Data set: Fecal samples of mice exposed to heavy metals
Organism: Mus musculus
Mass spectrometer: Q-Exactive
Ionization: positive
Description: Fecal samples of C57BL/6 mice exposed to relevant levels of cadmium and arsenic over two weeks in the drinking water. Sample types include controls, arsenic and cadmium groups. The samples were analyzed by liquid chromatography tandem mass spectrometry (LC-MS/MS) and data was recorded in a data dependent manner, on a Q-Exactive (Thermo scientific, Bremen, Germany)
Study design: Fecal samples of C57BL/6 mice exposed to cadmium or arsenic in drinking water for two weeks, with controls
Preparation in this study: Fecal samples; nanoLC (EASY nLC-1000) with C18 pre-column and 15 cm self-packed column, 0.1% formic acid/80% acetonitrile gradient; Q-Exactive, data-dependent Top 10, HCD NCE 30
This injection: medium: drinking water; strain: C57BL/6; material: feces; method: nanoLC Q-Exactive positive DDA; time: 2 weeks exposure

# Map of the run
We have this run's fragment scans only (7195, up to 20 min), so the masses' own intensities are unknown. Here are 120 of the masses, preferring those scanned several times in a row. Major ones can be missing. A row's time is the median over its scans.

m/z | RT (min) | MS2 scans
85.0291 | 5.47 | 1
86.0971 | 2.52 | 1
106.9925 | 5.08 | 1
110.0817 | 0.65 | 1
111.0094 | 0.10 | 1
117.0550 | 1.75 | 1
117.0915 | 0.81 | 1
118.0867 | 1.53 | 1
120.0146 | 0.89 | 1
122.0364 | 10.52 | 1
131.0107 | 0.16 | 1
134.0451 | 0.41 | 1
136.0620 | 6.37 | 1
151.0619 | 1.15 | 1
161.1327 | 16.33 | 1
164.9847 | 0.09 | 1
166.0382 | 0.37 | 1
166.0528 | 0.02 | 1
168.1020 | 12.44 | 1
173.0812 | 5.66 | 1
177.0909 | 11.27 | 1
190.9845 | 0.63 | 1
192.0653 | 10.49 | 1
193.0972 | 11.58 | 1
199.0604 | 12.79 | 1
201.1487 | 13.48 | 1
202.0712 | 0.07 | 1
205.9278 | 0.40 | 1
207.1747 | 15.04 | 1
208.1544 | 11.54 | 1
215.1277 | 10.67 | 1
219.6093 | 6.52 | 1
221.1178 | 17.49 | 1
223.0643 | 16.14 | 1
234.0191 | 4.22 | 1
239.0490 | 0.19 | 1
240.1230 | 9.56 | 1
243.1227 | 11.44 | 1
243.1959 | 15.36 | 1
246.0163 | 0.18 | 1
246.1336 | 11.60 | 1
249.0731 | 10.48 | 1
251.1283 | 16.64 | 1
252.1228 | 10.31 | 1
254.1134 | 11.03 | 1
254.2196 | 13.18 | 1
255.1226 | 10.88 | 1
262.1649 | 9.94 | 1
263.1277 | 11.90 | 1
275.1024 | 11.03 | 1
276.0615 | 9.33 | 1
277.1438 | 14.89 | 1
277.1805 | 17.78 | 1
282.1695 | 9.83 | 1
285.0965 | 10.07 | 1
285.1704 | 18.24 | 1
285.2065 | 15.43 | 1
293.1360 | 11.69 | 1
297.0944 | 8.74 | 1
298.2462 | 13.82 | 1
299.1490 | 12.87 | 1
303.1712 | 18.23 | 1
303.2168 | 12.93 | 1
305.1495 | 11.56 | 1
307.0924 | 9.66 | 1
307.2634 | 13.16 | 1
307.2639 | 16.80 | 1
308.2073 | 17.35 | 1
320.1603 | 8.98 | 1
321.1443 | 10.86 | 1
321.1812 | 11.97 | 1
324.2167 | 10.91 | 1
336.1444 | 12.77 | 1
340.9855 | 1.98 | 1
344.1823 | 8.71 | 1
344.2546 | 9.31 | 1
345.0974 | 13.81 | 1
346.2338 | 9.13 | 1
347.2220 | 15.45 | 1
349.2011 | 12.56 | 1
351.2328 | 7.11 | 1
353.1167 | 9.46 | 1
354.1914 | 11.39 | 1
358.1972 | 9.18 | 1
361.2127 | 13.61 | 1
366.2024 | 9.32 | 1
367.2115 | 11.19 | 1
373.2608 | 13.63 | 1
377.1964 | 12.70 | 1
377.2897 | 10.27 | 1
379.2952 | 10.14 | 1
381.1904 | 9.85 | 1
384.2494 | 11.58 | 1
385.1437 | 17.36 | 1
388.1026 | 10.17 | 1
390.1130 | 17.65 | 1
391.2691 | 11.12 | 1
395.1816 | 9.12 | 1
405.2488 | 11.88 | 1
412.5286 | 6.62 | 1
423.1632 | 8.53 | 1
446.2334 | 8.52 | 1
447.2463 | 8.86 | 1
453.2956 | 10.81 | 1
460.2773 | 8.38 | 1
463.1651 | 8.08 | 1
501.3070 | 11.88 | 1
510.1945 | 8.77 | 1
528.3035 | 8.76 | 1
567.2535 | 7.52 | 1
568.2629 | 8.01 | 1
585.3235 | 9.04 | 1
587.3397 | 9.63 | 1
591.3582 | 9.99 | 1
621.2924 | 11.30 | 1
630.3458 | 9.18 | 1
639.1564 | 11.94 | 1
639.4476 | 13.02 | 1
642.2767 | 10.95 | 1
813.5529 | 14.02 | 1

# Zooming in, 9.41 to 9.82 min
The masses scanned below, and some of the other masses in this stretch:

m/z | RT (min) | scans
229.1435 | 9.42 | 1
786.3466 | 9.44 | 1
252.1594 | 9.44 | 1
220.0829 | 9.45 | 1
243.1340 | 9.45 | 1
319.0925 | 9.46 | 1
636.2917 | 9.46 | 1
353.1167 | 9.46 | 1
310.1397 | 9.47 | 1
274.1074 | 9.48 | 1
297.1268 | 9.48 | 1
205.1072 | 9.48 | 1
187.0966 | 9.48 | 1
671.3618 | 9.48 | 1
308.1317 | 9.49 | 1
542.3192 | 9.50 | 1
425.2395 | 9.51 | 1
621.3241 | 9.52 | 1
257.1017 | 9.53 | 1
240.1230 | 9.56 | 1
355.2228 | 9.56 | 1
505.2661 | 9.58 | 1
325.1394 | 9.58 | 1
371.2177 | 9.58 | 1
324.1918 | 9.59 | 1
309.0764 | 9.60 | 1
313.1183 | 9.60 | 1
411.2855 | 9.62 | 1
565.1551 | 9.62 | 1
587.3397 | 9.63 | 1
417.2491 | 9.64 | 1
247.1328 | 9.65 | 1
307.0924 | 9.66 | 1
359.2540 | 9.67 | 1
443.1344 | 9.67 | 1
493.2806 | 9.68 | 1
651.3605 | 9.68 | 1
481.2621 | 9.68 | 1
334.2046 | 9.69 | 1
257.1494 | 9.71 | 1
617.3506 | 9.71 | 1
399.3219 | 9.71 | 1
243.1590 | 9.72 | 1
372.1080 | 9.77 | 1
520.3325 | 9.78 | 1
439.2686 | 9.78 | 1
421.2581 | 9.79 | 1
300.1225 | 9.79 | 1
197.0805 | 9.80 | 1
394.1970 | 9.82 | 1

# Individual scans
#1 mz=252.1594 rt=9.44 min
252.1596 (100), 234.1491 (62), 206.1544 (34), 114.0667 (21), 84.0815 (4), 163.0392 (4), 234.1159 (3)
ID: Ion C14H22NO3+, likely [M+H]+ of C14H21NO3; structure open.
Ranked candidates for C14H21NO3 [M+H]+: CC(C)CC(NCCc1ccc(O)cc1)C(=O)O, p=0.10 | 8-(5-hydroxy-6-methyl-2-pyridinyl)octanoic acid, Cc1nc(CCCCCCCC(=O)O)ccc1O, p=0.06 | 2-[(2-hydroxy-2-phenylethyl)amino]-4-methylpentanoic acid, CC(C)CC(NCC(O)c1ccccc1)C(=O)O, p=0.05 | other, p=0.79
Peak formulas, by exact mass: 252.1596: C14H22NO3+ (precursor) | 234.1491: C14H20NO2+ (loss of H2O) | 206.1544: C13H20NO+ (loss of CH2O2) | 84.0815: C5H10N+ (loss of C9H12O3)

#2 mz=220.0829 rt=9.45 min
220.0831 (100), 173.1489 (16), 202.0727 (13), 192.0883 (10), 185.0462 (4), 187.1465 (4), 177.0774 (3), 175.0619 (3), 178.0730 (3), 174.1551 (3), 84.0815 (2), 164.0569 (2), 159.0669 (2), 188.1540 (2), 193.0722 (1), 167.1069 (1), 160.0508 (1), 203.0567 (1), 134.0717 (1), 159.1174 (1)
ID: Ion C9H10N5O2+, likely [M+H]+ of C9H9N5O2; structure open. Likely class: Pteridines and derivatives.
Ranked candidates for C9H9N5O2 [M+H]+: 2-amino-6-propanoyl-3H-pteridin-4-one, CCC(=O)c1cnc2nc(N)[nH]c(=O)c2n1, p=0.30 | 2-amino-7-propanoyl-3H-pteridin-4-one, CCC(=O)c1cnc2c(=O)[nH]c(N)nc2n1, p=0.04 | Nc1nc2n[nH]c(CC#CCO)c2c(=O)[nH]1, p=0.04 | 2-amino-6-[(E)-prop-1-enyl]-3,8-dihydropteridine-4,7-dione, CC=Cc1nc2c(=O)[nH]c(N)nc2[nH]c1=O, p=0.04 | other, p=0.58
Peak formulas, by exact mass: 220.0831: C9H10N5O2+ (precursor) | 203.0567: C9H7N4O2+ (loss of NH3) | 202.0727: C9H8N5O+ (loss of H2O) | 193.0722: C8H9N4O2+ (loss of HCN) | 192.0883: C8H10N5O+ (loss of CO) | 185.0462: C9H5N4O+ (loss of H2O + NH3) | 178.0730: C7H8N5O+ (loss of C2H2O) | 177.0774: C8H9N4O+ (loss of HNCO) | 175.0619: C8H7N4O+ (loss of CH3NO) | 164.0569: C6H6N5O+ (loss of C3H4O) | 160.0508: C8H6N3O+ (loss of CH4N2O) | 159.0669: C8H7N4+ (loss of CH3NO2) | 134.0717: C7H8N3+ (loss of C2H2N2O2)

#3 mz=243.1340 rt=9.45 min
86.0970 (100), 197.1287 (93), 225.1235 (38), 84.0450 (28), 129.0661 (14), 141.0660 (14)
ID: Ion C11H19N2O4+, likely [M+H]+ of C11H18N2O4; structure open. Likely class: Carboxylic acids and derivatives.
Ranked candidates for C11H18N2O4 [M+H]+: 3-(5-butan-2-yl-3,6-dioxopiperazin-2-yl)propanoic acid, CCC(C)C1NC(=O)C(CCC(=O)O)NC1=O, p=0.07 | PyroglutamylIsoleucine, CCC(C)C(NC(=O)C1CCC(=O)N1)C(=O)O, p=0.06 | Pyroglutamylleucine, CC(C)CC(NC(=O)C1CCC(=O)N1)C(=O)O, p=0.05 | other, p=0.82
Peak formulas, by exact mass: 225.1235: C11H17N2O3+ (loss of H2O) | 197.1287: C10H17N2O2+ (loss of CH2O2) | 141.0660: C6H9N2O2+ (loss of C5H10O2) | 129.0661: C5H9N2O2+ (loss of C6H10O2) | 86.0970: C5H12N+ (loss of C6H7NO4) | 84.0450: C4H6NO+ (loss of C7H13NO3)

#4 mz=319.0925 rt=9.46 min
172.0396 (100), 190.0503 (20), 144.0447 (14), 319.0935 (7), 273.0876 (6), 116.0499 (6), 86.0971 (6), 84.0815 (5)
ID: Ion C15H15N2O6+, likely [M+H]+ of C15H14N2O6; structure open. Likely class: Carboxylic acids and derivatives.
Ranked candidates for C15H14N2O6 [M+H]+: N#CC(=Cc1ccc(O)cc1)C(=O)NC(CCC(=O)O)C(=O)O (in silico), p=0.12 | O=C(O)CCC(NC(=O)c1cc(=O)[nH]c2ccccc12)C(=O)O (in silico), p=0.07 | other, p=0.81
Peak formulas, by exact mass: 319.0935: C15H15N2O6+ (precursor) | 273.0876: C14H13N2O4+ (loss of CH2O2) | 190.0503: C10H8NO3+ (loss of C5H7NO3) | 172.0396: C10H6NO2+ (loss of C5H9NO4) | 144.0447: C9H6NO+ (loss of C6H9NO5) | 116.0499: C8H6N+ | 84.0815: C5H10N+

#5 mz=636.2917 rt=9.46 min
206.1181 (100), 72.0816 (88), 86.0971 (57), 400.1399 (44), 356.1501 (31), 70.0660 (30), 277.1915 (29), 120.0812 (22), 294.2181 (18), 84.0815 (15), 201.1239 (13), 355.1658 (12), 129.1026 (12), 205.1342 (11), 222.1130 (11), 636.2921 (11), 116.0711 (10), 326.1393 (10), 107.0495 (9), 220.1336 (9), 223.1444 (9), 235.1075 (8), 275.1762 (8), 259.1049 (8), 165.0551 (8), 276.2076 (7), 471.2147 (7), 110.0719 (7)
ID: Low-mass fragments fit 120.0812 C8H10N+, 116.0711 C5H10NO2+, 86.0971 C5H12N+, 84.0815 C5H10N+, 72.0816 C4H10N+, 70.0660 C4H8N+. Possible markers: 120.0812 (phenylalanine immonium), 86.0971 (leucine or isoleucine immonium), 84.0815 (lysine or pipecolate immonium). Formula candidates: C34H42N3O9+ 0.10.

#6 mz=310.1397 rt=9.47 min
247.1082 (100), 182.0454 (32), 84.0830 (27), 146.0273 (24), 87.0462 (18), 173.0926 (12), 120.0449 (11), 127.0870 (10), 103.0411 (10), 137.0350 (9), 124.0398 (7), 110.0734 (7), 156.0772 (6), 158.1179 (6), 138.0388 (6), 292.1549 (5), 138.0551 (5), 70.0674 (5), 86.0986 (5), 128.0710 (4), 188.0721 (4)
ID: Ion formula probably C14H20N3O5+.
Peak formulas, by exact mass: 247.1082: C13H15N2O3+ (loss of CH5NO2) | 188.0721: C11H10NO2+ (loss of C3H10N2O3) | 182.0454: C8H8NO4+ (loss of C6H12N2O) | 173.0926: C7H13N2O3+ (loss of C7H7NO2) | 158.1179: C8H16NO2+ (loss of C6H4N2O3) | 156.0772: C6H10N3O2+ (loss of C8H10O3) | 138.0551: C7H8NO2+ (loss of C7H12N2O3) | 137.0350: C6H5N2O2+ (loss of C8H15NO3) | 128.0710: C6H10NO2+ (loss of C8H10N2O3) | 127.0870: C6H11N2O+ (loss of C8H9NO4) | 124.0398: C6H6NO2+ (loss of C8H14N2O3) | 120.0449: C7H6NO+ (loss of C7H14N2O4)

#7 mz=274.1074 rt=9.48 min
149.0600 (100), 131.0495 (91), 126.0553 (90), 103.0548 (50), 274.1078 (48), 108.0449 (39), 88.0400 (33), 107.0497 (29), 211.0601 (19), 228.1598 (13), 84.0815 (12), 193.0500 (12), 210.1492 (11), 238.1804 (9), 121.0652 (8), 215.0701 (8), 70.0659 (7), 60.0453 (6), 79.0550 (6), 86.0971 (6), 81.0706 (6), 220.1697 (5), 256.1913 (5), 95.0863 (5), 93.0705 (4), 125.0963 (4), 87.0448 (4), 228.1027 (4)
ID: Ion formula probably C15H16NO4+.
Peak formulas, by exact mass: 274.1078: C15H16NO4+ (precursor) | 228.1027: C14H14NO2+ (loss of CH2O2) | 215.0701: C13H11O3+ (loss of C2H5NO) | 193.0500: C10H9O4+ (loss of C5H7N) | 149.0600: C9H9O2+ (loss of C6H7NO2) | 131.0495: C9H7O+ (loss of C6H9NO3) | 126.0553: C6H8NO2+ (loss of C9H8O2) | 121.0652: C8H9O+ (loss of C7H7NO3) | 108.0449: C6H6NO+ (loss of C9H10O3) | 107.0497: C7H7O+ (loss of C8H9NO3) | 103.0548: C8H7+ (loss of C7H9NO4) | 95.0863: C7H11+ (loss of C8H5NO4) | 93.0705: C7H9+ (loss of C8H7NO4) | 88.0400: C3H6NO2+ (loss of C12H10O2) | 87.0448: C4H7O2+ (loss of C11H9NO2) | 84.0815: C5H10N+ (loss of C10H6O4) | 81.0706: C6H9+ (loss of C9H7NO4) | 79.0550: C6H7+ (loss of C9H9NO4) | 70.0659: C4H8N+ | 60.0453: C2H6NO+

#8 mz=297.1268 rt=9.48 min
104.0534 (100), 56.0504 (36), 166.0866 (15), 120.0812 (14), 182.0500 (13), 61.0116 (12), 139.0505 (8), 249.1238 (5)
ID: [M+H]+, C14H20N2O3S, CSCCC(N)C(=O)NC(Cc1ccccc1)C(=O)O, H-Met-Phe-OH [level 2] Regioisomers cannot be ruled out by MS2. Belongs to Organic acids and derivatives / Carboxylic acids and derivatives.
Peak formulas, by exact mass: 249.1238: C13H17N2O3+ (loss of CH4S) | 166.0866: C9H12NO2+ (loss of C5H9NOS) | 120.0812: C8H10N+ phenylalanine immonium | 104.0534: C4H10NS+ (loss of C10H11NO3) | 61.0116: C2H5S+ | 56.0504: C3H6N+

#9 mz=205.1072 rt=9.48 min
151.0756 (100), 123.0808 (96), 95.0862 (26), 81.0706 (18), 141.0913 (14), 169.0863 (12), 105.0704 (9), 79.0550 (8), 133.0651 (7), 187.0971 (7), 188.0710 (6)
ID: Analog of Hydroxysebacic acid (O=C(O)CCCCCCC(O)CC(=O)O); mass difference -14.0157, -CH2. Formula C9H16O5, [M+H]+. The scaffold is a hypothesis.
Peak formulas, by exact mass: 187.0971: C9H15O4+ (loss of H2O) | 169.0863: C9H13O3+ (loss of 2 H2O) | 151.0756: C9H11O2+ (loss of 3 H2O) | 141.0913: C8H13O2+ (loss of CH2O2 + H2O) | 133.0651: C9H9O+ | 123.0808: C8H11O+ | 105.0704: C8H9+ | 95.0862: C7H11+ (loss of C2H6O5) | 81.0706: C6H9+ (loss of C3H8O5) | 79.0550: C6H7+

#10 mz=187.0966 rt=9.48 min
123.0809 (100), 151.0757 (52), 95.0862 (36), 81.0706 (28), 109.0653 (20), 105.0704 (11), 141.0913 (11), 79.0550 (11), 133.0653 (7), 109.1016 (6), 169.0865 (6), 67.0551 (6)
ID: Appears at about the same time as scan 9, and the two masses fit one molecule, C9H16O5, as [M+H]+ there and [M+H-H2O]+ here. That would make the ion C9H15O4+.
Peak formulas, by exact mass: 169.0865: C9H13O3+ (loss of H2O) | 151.0757: C9H11O2+ (loss of 2 H2O) | 141.0913: C8H13O2+ (loss of CH2O2) | 133.0653: C9H9O+ (loss of 3 H2O) | 123.0809: C8H11O+ (loss of CH2O2 + H2O) | 109.1016: C8H13+ (loss of CH2O4) | 109.0653: C7H9O+ (loss of C2H6O3) | 105.0704: C8H9+ | 95.0862: C7H11+ (loss of C2H4O4) | 81.0706: C6H9+ (loss of C3H6O4) | 79.0550: C6H7+ (loss of C3H8O4) | 67.0551: C5H7+ (loss of C4H8O4)

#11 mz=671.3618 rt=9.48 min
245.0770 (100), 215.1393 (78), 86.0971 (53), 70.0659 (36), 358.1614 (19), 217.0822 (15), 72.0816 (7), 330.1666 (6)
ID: Ion formula C30H51N6O11+; adduct and structure open. Likely class: Polypeptides.
Peak formulas, by exact mass: 330.1666: C14H24N3O6+ | 245.0770: C9H13N2O6+ | 217.0822: C8H13N2O5+ | 215.1393: C10H19N2O3+ | 86.0971: C5H12N+ | 72.0816: C4H10N+ | 70.0659: C4H8N+

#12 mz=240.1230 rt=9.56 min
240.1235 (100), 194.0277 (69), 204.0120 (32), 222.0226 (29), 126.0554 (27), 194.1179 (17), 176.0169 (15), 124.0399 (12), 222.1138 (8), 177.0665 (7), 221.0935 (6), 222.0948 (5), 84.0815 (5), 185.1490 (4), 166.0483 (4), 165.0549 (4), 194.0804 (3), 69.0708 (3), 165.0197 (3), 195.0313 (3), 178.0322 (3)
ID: Ion formula C12H18NO4+; adduct and structure open. A better scan would help confirm this.

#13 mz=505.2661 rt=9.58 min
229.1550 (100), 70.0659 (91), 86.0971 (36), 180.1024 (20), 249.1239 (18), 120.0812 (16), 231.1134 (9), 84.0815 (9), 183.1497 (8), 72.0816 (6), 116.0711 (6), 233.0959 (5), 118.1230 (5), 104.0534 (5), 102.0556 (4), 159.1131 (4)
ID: Ion formula probably C25H37N4O7+.
Peak formulas, by exact mass: 249.1239: C13H17N2O3+ | 231.1134: C13H15N2O2+ | 229.1550: C11H21N2O3+ | 183.1497: C10H19N2O+ | 180.1024: C10H14NO2+ | 159.1131: C7H15N2O2+ | 120.0812: C8H10N+ | 118.1230: C6H16NO+ | 116.0711: C5H10NO2+ | 102.0556: C4H8NO2+ | 86.0971: C5H12N+ | 84.0815: C5H10N+ | 72.0816: C4H10N+ | 70.0659: C4H8N+

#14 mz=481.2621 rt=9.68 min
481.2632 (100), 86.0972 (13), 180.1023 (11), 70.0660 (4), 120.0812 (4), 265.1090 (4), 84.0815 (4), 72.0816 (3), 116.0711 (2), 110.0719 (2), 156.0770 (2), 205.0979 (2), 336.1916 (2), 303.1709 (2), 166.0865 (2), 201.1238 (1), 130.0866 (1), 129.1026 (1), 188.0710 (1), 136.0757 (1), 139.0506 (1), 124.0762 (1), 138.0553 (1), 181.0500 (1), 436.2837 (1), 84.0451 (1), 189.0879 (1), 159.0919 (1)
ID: Ion formula probably C21H38N4NaO7+. Another ion of the same compound would help confirm this.
Peak formulas, by exact mass: 481.2632: C21H38N4NaO7+ (precursor) | 303.1709: C15H24N2NaO3+ (loss of C6H14N2O4) | 265.1090: C14H17O5+ | 205.0979: C11H13N2O2+ | 201.1238: C9H17N2O3+ | 189.0879: C7H13N2O4+ | 188.0710: C11H10NO2+ | 180.1023: C10H14NO2+ | 166.0865: C9H12NO2+ | 159.0919: C10H11N2+ | 156.0770: C6H10N3O2+ | 139.0506: C6H7N2O2+ | 138.0553: C7H8NO2+ | 136.0757: C8H10NO+ | 130.0866: C6H12NO2+ | 129.1026: C6H13N2O+ | 124.0762: C7H10NO+ | 120.0812: C8H10N+ | 116.0711: C5H10NO2+ | 110.0719: C5H8N3+ | 86.0972: C5H12N+ | 84.0815: C5H10N+ | 84.0451: C4H6NO+ | 72.0816: C4H10N+ | 70.0660: C4H8N+

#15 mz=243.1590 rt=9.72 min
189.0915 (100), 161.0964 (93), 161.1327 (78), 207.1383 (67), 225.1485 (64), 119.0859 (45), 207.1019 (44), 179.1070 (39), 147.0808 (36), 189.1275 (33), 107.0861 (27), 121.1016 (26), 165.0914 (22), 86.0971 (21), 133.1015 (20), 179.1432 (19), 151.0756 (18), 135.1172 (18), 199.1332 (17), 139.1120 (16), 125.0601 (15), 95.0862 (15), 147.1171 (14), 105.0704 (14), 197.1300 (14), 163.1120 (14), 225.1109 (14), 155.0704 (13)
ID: Losses from the precursor: H2O to 225.1485, 2 H2O to 207.1383, 3 H2O to 189.1275, CH2O2 + H2O to 179.1432. Low-mass fragments fit 135.1172 C10H15+, 121.1016 C9H13+, 107.0861 C8H11+, 95.0862 C7H11+, 86.0971 C5H12N+. Possible markers: 86.0971 (leucine or isoleucine immonium).

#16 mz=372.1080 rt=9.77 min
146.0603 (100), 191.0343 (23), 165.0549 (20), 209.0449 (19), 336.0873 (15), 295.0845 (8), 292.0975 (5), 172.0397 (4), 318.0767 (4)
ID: Ion C19H18NO7+, likely [M+H]+ of C19H17NO7; structure open.
Peak formulas, by exact mass: 336.0873: C19H14NO5+ (loss of 2 H2O) | 318.0767: C19H12NO4+ (loss of 3 H2O) | 292.0975: C18H14NO3+ (loss of CH4O4) | 209.0449: C10H9O5+ (loss of C9H9NO2) | 191.0343: C10H7O4+ (loss of C9H11NO3) | 172.0397: C10H6NO2+ | 165.0549: C9H9O3+ | 146.0603: C9H8NO+

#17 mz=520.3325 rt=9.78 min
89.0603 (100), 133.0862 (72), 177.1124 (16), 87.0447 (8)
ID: C22H46O12, seen as [M+NH4]+. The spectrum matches undecaethylene glycol, OCCOCCOCCOCCOCCOCCOCCOCCOCCOCCOCCO (MSI level 2). Class: Organic oxygen compounds > Organooxygen compounds.
Peak formulas, by exact mass: 177.1124: C8H17O4+ | 133.0862: C6H13O3+ | 89.0603: C4H9O2+ | 87.0447: C4H7O2+

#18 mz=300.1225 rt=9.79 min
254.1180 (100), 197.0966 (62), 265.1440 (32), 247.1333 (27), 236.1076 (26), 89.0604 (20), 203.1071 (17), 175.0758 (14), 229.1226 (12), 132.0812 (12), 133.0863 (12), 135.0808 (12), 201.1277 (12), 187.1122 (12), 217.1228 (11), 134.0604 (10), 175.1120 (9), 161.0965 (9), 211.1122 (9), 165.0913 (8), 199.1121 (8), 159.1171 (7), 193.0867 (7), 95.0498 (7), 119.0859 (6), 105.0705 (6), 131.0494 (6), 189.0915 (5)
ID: Ion C17H18NO4+, likely [M+H]+ of C17H17NO4; structure open.
Peak formulas, by exact mass: 254.1180: C16H16NO2+ (loss of CH2O2) | 236.1076: C16H14NO+ (loss of CH2O2 + H2O) | 229.1226: C15H17O2+ (loss of C2HNO2) | 217.1228: C14H17O2+ (loss of C3HNO2) | 211.1122: C15H15O+ (loss of C2H3NO3) | 203.1071: C13H15O2+ (loss of C4H3NO2) | 201.1277: C14H17O+ (loss of C3HNO3) | 199.1121: C14H15O+ (loss of C3H3NO3) | 197.0966: C14H13O+ (loss of C3H5NO3) | 193.0867: C11H13O3+ (loss of C6H5NO) | 189.0915: C12H13O2+ (loss of C5H5NO2) | 187.1122: C13H15O+ (loss of C4H3NO3) | 175.1120: C12H15O+ (loss of C5H3NO3) | 175.0758: C11H11O2+ (loss of C6H7NO2) | 165.0913: C10H13O2+ (loss of C7H5NO2) | 161.0965: C11H13O+ (loss of C6H5NO3) | 159.1171: C12H15+ (loss of C5H3NO4) | 135.0808: C9H11O+ (loss of C8H7NO3) | 134.0604: C8H8NO+ (loss of C9H10O3) | 132.0812: C9H10N+ (loss of C8H8O4) | 131.0494: C9H7O+ (loss of C8H11NO3) | 119.0859: C9H11+ (loss of C8H7NO4) | 105.0705: C8H9+ (loss of C9H9NO4) | 95.0498: C6H7O+

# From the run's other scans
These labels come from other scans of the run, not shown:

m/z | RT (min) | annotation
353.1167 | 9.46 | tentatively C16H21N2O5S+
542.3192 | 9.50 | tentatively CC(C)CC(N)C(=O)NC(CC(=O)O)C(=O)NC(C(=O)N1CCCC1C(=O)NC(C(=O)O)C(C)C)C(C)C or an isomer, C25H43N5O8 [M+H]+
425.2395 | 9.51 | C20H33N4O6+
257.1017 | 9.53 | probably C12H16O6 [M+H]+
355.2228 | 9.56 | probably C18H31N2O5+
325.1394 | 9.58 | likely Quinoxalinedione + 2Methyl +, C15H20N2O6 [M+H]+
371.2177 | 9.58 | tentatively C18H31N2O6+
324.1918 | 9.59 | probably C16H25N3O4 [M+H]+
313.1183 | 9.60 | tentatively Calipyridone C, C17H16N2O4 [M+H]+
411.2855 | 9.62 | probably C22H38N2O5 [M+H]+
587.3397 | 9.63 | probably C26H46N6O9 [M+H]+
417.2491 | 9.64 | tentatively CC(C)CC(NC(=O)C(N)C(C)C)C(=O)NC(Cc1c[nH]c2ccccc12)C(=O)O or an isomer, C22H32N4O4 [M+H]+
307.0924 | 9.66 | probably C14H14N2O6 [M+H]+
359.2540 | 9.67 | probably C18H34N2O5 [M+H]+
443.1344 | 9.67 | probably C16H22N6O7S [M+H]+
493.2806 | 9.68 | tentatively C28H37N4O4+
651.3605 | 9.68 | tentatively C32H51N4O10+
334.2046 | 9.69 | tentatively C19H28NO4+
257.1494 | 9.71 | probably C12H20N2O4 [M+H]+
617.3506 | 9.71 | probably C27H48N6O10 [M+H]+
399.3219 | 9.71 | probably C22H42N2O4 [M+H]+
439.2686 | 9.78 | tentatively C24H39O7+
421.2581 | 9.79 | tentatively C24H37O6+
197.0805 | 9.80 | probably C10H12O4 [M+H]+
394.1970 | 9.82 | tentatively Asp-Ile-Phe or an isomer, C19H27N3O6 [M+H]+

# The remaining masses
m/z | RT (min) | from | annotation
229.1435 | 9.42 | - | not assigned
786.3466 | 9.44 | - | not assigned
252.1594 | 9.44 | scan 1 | probably C14H21NO3 [M+H]+
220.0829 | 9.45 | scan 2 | probably C9H9N5O2 [M+H]+
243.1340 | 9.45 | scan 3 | probably C11H18N2O4 [M+H]+
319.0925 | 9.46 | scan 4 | probably C15H14N2O6 [M+H]+
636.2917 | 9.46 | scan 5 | not assigned
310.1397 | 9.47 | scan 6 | tentatively C14H20N3O5+
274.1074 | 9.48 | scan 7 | tentatively C15H16NO4+
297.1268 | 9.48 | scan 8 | putatively H-Met-Phe-OH, C14H20N2O3S [M+H]+
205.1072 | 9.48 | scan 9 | probably C9H16O5 [M+H]+
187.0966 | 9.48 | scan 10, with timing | probably [M+H-H2O]+ of the molecule that gives 205.1072 (C9H16O5)
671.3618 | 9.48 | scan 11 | C30H51N6O11+
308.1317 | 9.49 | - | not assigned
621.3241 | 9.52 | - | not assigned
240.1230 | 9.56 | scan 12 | probably C12H18NO4+
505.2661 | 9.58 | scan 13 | tentatively C25H37N4O7+
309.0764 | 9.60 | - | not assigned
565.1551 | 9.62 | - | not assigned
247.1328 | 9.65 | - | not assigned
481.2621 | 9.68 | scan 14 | tentatively C21H38N4NaO7+
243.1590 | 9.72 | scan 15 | not assigned
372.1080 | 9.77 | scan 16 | probably C19H17NO7 [M+H]+
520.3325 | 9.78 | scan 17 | putatively undecaethylene glycol, C22H46O12 [M+NH4]+, usually a lab contaminant
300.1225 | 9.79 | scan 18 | probably C17H17NO4 [M+H]+

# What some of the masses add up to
- At 9.48 min, 2 masses probably come from one molecule, C9H16O5: 205.1072 [M+H]+ and 187.0966 [M+H-H2O]+.